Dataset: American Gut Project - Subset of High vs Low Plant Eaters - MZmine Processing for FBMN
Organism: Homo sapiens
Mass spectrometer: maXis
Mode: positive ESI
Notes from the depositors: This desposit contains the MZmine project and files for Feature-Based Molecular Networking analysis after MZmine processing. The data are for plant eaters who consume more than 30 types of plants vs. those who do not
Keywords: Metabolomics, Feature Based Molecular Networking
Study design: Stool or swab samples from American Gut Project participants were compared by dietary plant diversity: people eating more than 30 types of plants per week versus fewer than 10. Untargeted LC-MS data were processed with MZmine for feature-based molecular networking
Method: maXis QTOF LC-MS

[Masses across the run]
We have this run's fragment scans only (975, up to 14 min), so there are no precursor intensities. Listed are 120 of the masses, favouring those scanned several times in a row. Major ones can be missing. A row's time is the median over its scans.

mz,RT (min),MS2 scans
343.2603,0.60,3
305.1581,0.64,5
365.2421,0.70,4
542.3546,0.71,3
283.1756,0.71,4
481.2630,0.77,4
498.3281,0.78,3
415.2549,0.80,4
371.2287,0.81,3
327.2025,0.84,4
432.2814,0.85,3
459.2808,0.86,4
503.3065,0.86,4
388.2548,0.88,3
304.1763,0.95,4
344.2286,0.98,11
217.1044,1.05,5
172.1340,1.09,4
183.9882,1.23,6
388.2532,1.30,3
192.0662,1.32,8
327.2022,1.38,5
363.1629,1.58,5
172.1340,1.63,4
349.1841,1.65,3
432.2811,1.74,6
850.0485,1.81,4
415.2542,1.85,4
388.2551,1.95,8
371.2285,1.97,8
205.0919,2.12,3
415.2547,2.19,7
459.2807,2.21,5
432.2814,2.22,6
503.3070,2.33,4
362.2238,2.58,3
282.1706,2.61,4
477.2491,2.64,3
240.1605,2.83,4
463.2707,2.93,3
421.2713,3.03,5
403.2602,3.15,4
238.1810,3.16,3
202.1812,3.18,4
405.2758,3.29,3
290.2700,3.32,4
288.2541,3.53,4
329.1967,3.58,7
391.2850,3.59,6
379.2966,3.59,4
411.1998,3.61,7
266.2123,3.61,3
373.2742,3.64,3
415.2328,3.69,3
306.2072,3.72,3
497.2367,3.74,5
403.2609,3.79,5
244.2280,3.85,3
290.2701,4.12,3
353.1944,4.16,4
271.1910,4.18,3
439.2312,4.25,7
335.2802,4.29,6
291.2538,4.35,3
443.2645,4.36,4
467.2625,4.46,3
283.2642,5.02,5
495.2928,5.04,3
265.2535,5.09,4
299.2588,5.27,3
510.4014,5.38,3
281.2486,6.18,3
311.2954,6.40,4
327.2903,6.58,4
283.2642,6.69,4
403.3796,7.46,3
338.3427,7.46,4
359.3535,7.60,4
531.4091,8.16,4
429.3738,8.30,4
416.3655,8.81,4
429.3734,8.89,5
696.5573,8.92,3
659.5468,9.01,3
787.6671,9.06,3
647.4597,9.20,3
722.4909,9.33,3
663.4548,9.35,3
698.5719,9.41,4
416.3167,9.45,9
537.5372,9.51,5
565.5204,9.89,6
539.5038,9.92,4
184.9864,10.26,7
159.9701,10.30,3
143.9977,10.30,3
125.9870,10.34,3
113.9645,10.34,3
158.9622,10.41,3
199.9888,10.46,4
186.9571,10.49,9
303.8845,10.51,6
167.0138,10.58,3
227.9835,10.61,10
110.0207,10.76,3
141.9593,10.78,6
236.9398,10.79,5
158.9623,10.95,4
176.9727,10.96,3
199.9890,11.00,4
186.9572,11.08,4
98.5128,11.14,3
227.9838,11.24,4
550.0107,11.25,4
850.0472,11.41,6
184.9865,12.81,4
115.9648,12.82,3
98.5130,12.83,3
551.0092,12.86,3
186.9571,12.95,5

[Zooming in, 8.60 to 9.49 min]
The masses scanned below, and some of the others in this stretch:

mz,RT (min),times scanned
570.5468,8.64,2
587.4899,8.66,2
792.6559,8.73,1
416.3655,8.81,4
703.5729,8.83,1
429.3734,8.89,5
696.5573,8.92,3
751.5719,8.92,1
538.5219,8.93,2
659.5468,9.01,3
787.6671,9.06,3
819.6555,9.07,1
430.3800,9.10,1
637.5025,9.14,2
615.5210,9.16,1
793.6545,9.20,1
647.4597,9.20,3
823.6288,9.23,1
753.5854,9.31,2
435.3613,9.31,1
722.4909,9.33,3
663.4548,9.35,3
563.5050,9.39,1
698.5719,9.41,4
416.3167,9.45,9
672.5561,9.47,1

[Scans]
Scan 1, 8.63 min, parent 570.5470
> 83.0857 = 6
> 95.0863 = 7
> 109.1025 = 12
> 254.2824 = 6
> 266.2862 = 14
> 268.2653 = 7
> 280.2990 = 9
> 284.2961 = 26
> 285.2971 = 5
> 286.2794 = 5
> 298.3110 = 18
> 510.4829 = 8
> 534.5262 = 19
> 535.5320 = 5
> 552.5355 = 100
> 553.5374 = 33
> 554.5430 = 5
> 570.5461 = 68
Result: Mass differences fit H2O to 552.5355, 2 H2O to 534.5262. By mass alone: 95.0863 C7H11+, 83.0857 C6H11+.

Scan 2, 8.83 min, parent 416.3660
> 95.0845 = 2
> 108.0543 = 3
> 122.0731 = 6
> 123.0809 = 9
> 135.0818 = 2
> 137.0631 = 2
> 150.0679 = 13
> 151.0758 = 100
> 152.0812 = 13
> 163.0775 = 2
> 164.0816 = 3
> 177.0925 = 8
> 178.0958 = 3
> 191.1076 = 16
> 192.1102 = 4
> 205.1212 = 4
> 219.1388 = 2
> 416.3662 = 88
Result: By mass alone: 151.0758 C9H11O2+, 123.0809 C8H11O+.

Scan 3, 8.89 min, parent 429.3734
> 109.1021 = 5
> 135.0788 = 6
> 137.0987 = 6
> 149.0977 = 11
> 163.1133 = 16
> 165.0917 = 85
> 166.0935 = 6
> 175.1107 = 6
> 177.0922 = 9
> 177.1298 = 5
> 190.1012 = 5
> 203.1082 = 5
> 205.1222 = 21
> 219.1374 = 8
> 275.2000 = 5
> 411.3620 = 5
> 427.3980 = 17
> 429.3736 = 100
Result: Composition C29H49O2+; not identified further. This scan alone may not settle the call.

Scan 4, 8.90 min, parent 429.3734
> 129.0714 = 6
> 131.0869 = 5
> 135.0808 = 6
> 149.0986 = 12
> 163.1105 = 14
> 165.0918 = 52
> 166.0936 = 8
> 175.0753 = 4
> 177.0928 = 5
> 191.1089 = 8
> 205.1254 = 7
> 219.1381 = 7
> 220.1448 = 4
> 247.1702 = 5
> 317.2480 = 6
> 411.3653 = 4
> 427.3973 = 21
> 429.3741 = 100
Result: Composition C29H49O2+; not identified further.

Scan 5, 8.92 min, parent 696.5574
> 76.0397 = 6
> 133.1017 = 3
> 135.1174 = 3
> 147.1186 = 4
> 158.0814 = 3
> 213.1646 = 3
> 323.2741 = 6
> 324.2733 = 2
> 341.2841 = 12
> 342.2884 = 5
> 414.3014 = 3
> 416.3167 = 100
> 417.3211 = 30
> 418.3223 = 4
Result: Likely CCCCCC=CCC=CCCCCCCCC(=O)OC1CCC2(C)C(CCC3C2CCC2(C)C(C(C)CCC(=O)NCC(=O)O)CCC32)C1 or a close isomer (C44H73NO5, [M+H]+). Estimated probability 0.73. Class: Steroids and steroid derivatives.
Assigned peaks: 76.0397 C2H6NO2+ | 323.2741 C24H35+ | 341.2841 C24H37O+ | 416.3167 C26H42NO3+

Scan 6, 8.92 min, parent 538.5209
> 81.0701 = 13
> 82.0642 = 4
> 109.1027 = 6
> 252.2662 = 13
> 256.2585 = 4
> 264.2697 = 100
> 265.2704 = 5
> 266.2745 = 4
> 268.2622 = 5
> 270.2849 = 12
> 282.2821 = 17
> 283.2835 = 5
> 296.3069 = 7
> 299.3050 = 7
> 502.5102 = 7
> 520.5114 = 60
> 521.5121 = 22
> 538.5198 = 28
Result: Composition C34H68NO3+; not identified further. This scan alone may not settle the call.

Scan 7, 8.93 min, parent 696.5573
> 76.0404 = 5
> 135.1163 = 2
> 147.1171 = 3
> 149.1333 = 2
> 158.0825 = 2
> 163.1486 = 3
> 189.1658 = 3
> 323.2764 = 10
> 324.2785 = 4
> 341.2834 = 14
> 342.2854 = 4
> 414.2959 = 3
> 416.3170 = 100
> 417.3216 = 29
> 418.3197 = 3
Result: Likely CCCCCC=CCC=CCCCCCCCC(=O)OC1CCC2(C)C(CCC3C2CCC2(C)C(C(C)CCC(=O)NCC(=O)O)CCC32)C1 or a close isomer (C44H73NO5, [M+H]+). Estimated probability 0.72. Class: Steroids and steroid derivatives.
Assigned peaks: 341.2834 C24H37O+ | 416.3170 C26H42NO3+

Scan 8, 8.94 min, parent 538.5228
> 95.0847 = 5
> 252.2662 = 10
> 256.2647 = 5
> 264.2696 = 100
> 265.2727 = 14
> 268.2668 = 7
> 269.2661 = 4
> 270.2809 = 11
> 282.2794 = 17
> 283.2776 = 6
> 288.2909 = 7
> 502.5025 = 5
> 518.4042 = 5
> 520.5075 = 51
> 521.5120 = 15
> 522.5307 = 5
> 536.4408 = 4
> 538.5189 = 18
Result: Tentatively the lipid Cer 34:1;O2 (C34H67NO3, [M+H]+). This scan alone may not settle the call. Estimated probability 0.61.
Assigned peaks: 95.0847 C7H11+ | 264.2696 C18H34N+ | 282.2794 C18H36NO+ | 520.5075 C34H66NO2+ (H2O lost) | 538.5189 precursor

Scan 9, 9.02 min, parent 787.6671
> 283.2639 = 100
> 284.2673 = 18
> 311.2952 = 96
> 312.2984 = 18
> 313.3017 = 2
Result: Tentatively CCCCCCCCCCCCCCCCCC(=O)OCCOCCOCCOCCOCCOCCOC(=O)CCCCCCCCCCCCCCC or a related isomer (C46H90O9, [M+H]+). Estimated probability 0.65.
Assigned peaks: 283.2639 C18H35O2+ | 311.2952 C20H39O2+

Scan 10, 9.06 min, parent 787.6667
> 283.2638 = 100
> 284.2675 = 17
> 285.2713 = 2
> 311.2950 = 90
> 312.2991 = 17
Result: Tentatively CCCCCCCCCCCCCCCCCC(=O)OCCOCCOCCOCCOCCOCCOC(=O)CCCCCCCCCCCCCCC or a related isomer (C46H90O9, [M+H]+). Estimated probability 0.65.
Assigned peaks: 283.2638 C18H35O2+ | 311.2950 C20H39O2+

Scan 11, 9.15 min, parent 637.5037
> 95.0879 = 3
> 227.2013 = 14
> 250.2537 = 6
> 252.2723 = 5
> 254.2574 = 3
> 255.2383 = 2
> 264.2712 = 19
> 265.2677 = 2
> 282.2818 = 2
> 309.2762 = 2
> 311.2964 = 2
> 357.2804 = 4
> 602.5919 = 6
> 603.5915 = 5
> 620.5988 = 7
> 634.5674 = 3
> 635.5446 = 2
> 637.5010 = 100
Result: Unknown.

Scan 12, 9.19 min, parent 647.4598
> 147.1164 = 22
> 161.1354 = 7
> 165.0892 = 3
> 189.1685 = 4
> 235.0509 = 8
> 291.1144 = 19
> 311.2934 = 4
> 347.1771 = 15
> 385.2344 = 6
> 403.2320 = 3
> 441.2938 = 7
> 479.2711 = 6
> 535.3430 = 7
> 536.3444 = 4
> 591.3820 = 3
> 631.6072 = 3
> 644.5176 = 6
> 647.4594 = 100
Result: Composition C42H64O3P+; not identified further. This scan alone may not settle the call.

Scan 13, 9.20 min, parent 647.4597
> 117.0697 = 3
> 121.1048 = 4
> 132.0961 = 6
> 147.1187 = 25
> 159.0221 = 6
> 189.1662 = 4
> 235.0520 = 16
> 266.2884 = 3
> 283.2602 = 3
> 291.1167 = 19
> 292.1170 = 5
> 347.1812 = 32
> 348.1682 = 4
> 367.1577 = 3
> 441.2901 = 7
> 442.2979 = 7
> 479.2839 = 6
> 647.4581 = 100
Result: Composition C42H64O3P+; not identified further. This scan alone may not settle the call.

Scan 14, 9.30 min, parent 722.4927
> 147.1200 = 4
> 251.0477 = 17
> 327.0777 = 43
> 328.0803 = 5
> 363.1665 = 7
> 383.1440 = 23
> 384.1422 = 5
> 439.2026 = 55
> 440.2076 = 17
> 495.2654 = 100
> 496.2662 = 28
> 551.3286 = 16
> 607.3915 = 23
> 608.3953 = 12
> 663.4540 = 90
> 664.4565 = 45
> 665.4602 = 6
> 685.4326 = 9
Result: Ion formula probably C44H69NO5P+. Estimated probability 0.58.
Assigned peaks: 439.2026 C26H32O4P+ | 495.2654 C30H40O4P+ | 551.3286 C34H48O4P+ | 607.3915 C38H56O4P+ | 608.3953 C38H57O4P+• | 663.4540 C42H64O4P+ (C2H5NO lost)

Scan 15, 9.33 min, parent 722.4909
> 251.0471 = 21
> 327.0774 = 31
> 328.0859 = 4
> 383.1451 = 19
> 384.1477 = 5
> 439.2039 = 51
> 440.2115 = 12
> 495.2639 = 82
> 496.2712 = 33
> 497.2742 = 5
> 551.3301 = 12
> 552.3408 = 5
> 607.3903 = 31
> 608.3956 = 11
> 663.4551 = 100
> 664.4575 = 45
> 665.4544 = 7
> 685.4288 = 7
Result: Ion formula probably C44H69NO5P+. Estimated probability 0.58.
Assigned peaks: 327.0774 C18H16O4P+ | 439.2039 C26H32O4P+ | 440.2115 C26H33O4P+• | 495.2639 C30H40O4P+ | 496.2712 C30H41O4P+• | 551.3301 C34H48O4P+ | 607.3903 C38H56O4P+ | 663.4551 C42H64O4P+ (C2H5NO lost)

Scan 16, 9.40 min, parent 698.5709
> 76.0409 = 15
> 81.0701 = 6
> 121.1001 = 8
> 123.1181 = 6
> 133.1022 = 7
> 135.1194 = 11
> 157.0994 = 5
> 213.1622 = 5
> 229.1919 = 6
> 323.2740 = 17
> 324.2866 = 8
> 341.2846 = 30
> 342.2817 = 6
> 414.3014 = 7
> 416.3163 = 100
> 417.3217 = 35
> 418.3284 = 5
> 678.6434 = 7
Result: Tentatively CCCCCCCCC=CCCCCCCCC(=O)OC1CCC2(C)C(CCC3C2CCC2(C)C(C(C)CCC(=O)NCC(=O)O)CCC32)C1 or a related isomer (C44H75NO5, [M+H]+). Estimated probability 0.61. Class: Steroids and steroid derivatives.
Assigned peaks: 81.0701 C6H9+ | 121.1001 C9H13+ | 213.1622 C16H21+ | 323.2740 C24H35+ | 341.2846 C24H37O+ | 414.3014 C26H40NO3+ | 416.3163 C26H42NO3+ | 418.3284 C26H44NO3+

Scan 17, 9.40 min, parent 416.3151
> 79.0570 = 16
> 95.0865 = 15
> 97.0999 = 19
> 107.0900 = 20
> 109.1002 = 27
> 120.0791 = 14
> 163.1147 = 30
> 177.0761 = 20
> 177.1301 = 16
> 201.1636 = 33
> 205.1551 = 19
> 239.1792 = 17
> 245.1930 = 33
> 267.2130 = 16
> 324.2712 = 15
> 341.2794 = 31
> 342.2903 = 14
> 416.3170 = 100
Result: Ion formula probably C26H42NO3+.

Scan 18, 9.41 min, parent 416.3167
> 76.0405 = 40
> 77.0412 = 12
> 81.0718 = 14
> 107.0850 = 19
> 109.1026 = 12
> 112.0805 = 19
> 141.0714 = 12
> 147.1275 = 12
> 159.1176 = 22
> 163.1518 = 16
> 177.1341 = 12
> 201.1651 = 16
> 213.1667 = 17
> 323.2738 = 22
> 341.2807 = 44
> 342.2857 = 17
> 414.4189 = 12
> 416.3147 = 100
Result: Composition C26H42NO3+; not identified further.

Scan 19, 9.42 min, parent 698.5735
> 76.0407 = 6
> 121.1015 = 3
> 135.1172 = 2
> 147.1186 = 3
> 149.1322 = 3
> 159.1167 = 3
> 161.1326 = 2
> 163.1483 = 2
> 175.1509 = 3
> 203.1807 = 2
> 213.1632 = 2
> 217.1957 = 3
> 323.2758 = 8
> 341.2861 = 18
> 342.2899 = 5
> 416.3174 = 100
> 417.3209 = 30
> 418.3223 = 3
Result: Tentatively CCCCCCCCC=CCCCCCCCC(=O)OC1CCC2(C)C(CCC3C2CCC2(C)C(C(C)CCC(=O)NCC(=O)O)CCC32)C1 or a related isomer (C44H75NO5, [M+H]+). Estimated probability 0.65. Class: Steroids and steroid derivatives.
Assigned peaks: 416.3174 C26H42NO3+

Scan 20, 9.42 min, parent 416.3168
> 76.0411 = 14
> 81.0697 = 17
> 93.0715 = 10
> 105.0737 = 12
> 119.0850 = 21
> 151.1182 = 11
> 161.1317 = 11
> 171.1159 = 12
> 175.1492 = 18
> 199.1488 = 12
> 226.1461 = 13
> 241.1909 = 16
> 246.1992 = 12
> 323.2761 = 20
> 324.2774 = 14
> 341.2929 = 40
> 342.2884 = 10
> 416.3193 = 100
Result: By mass alone: 171.1159 C13H15+, 161.1317 C12H17+, 119.0850 C9H11+, 81.0697 C6H9+.

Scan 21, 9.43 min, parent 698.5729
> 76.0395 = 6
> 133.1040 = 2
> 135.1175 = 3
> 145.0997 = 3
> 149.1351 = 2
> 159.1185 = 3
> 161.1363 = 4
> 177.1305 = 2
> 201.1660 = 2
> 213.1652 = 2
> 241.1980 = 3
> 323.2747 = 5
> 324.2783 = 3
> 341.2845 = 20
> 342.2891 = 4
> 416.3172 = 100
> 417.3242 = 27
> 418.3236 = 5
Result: Tentatively CCCCCCCCC=CCCCCCCCC(=O)OC1CCC2(C)C(CCC3C2CCC2(C)C(C(C)CCC(=O)NCC(=O)O)CCC32)C1 or a related isomer (C44H75NO5, [M+H]+). Estimated probability 0.64. Class: Steroids and steroid derivatives.
Assigned peaks: 76.0395 C2H6NO2+ | 341.2845 C24H37O+ | 416.3172 C26H42NO3+ | 417.3242 C26H43NO3+•

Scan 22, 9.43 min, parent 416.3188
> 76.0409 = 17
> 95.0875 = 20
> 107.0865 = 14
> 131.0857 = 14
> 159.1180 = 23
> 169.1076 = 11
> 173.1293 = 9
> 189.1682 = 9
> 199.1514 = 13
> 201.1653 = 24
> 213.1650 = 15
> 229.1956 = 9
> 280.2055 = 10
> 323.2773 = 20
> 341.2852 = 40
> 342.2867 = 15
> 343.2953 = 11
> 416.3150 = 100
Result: Mass differences fit C2H5NO2 to 341.2852. By mass alone: 169.1076 C7H13N4O+, 131.0857 C10H11+.

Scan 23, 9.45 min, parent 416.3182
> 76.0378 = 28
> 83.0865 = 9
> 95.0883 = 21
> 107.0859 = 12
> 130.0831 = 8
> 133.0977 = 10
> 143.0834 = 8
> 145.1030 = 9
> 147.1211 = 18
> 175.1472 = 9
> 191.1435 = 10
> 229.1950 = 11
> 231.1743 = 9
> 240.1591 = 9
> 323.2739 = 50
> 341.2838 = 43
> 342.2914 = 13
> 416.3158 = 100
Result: Composition C26H42NO3+; not identified further. This scan alone may not settle the call.

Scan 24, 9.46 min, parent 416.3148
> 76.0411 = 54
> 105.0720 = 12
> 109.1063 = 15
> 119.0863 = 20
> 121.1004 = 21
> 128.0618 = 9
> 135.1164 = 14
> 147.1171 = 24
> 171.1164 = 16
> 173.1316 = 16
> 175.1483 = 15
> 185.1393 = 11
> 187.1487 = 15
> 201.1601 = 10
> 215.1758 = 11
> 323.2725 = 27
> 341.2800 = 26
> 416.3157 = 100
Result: Composition C26H42NO3+; not identified further.

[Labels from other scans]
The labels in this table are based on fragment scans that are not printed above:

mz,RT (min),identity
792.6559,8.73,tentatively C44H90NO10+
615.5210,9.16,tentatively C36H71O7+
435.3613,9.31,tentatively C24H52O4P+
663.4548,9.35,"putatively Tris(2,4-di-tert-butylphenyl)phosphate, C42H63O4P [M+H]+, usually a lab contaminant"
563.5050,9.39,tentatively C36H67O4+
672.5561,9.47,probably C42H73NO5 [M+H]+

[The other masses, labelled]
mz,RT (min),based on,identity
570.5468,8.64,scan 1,unassigned
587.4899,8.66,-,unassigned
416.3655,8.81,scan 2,unassigned
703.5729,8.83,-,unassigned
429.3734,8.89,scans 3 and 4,probably C29H49O2+
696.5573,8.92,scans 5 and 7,"likely CCCCCC=CCC=CCCCCCCCC(=O)OC1CCC2(C)C(CCC3C2CCC2(C)C(C(C)CCC(=O)NCC(=O)O)CCC32)C1 or an isomer, C44H73NO5 [M+H]+"
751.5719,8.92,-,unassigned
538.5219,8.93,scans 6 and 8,"tentatively Cer 34:1;O2, C34H67NO3 [M+H]+"
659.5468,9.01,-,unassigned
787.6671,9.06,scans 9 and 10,"tentatively CCCCCCCCCCCCCCCCCC(=O)OCCOCCOCCOCCOCCOCCOC(=O)CCCCCCCCCCCCCCC or an isomer, C46H90O9 [M+H]+, usually a lab contaminant"
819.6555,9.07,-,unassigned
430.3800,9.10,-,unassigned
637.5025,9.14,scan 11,unassigned
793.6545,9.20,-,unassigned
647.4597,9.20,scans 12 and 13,probably C42H64O3P+
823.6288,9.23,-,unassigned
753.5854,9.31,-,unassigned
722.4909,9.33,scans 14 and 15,tentatively C44H69NO5P+
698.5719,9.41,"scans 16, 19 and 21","tentatively CCCCCCCCC=CCCCCCCCC(=O)OC1CCC2(C)C(CCC3C2CCC2(C)C(C(C)CCC(=O)NCC(=O)O)CCC32)C1 or an isomer, C44H75NO5 [M+H]+"
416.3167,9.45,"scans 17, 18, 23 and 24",tentatively C26H42NO3+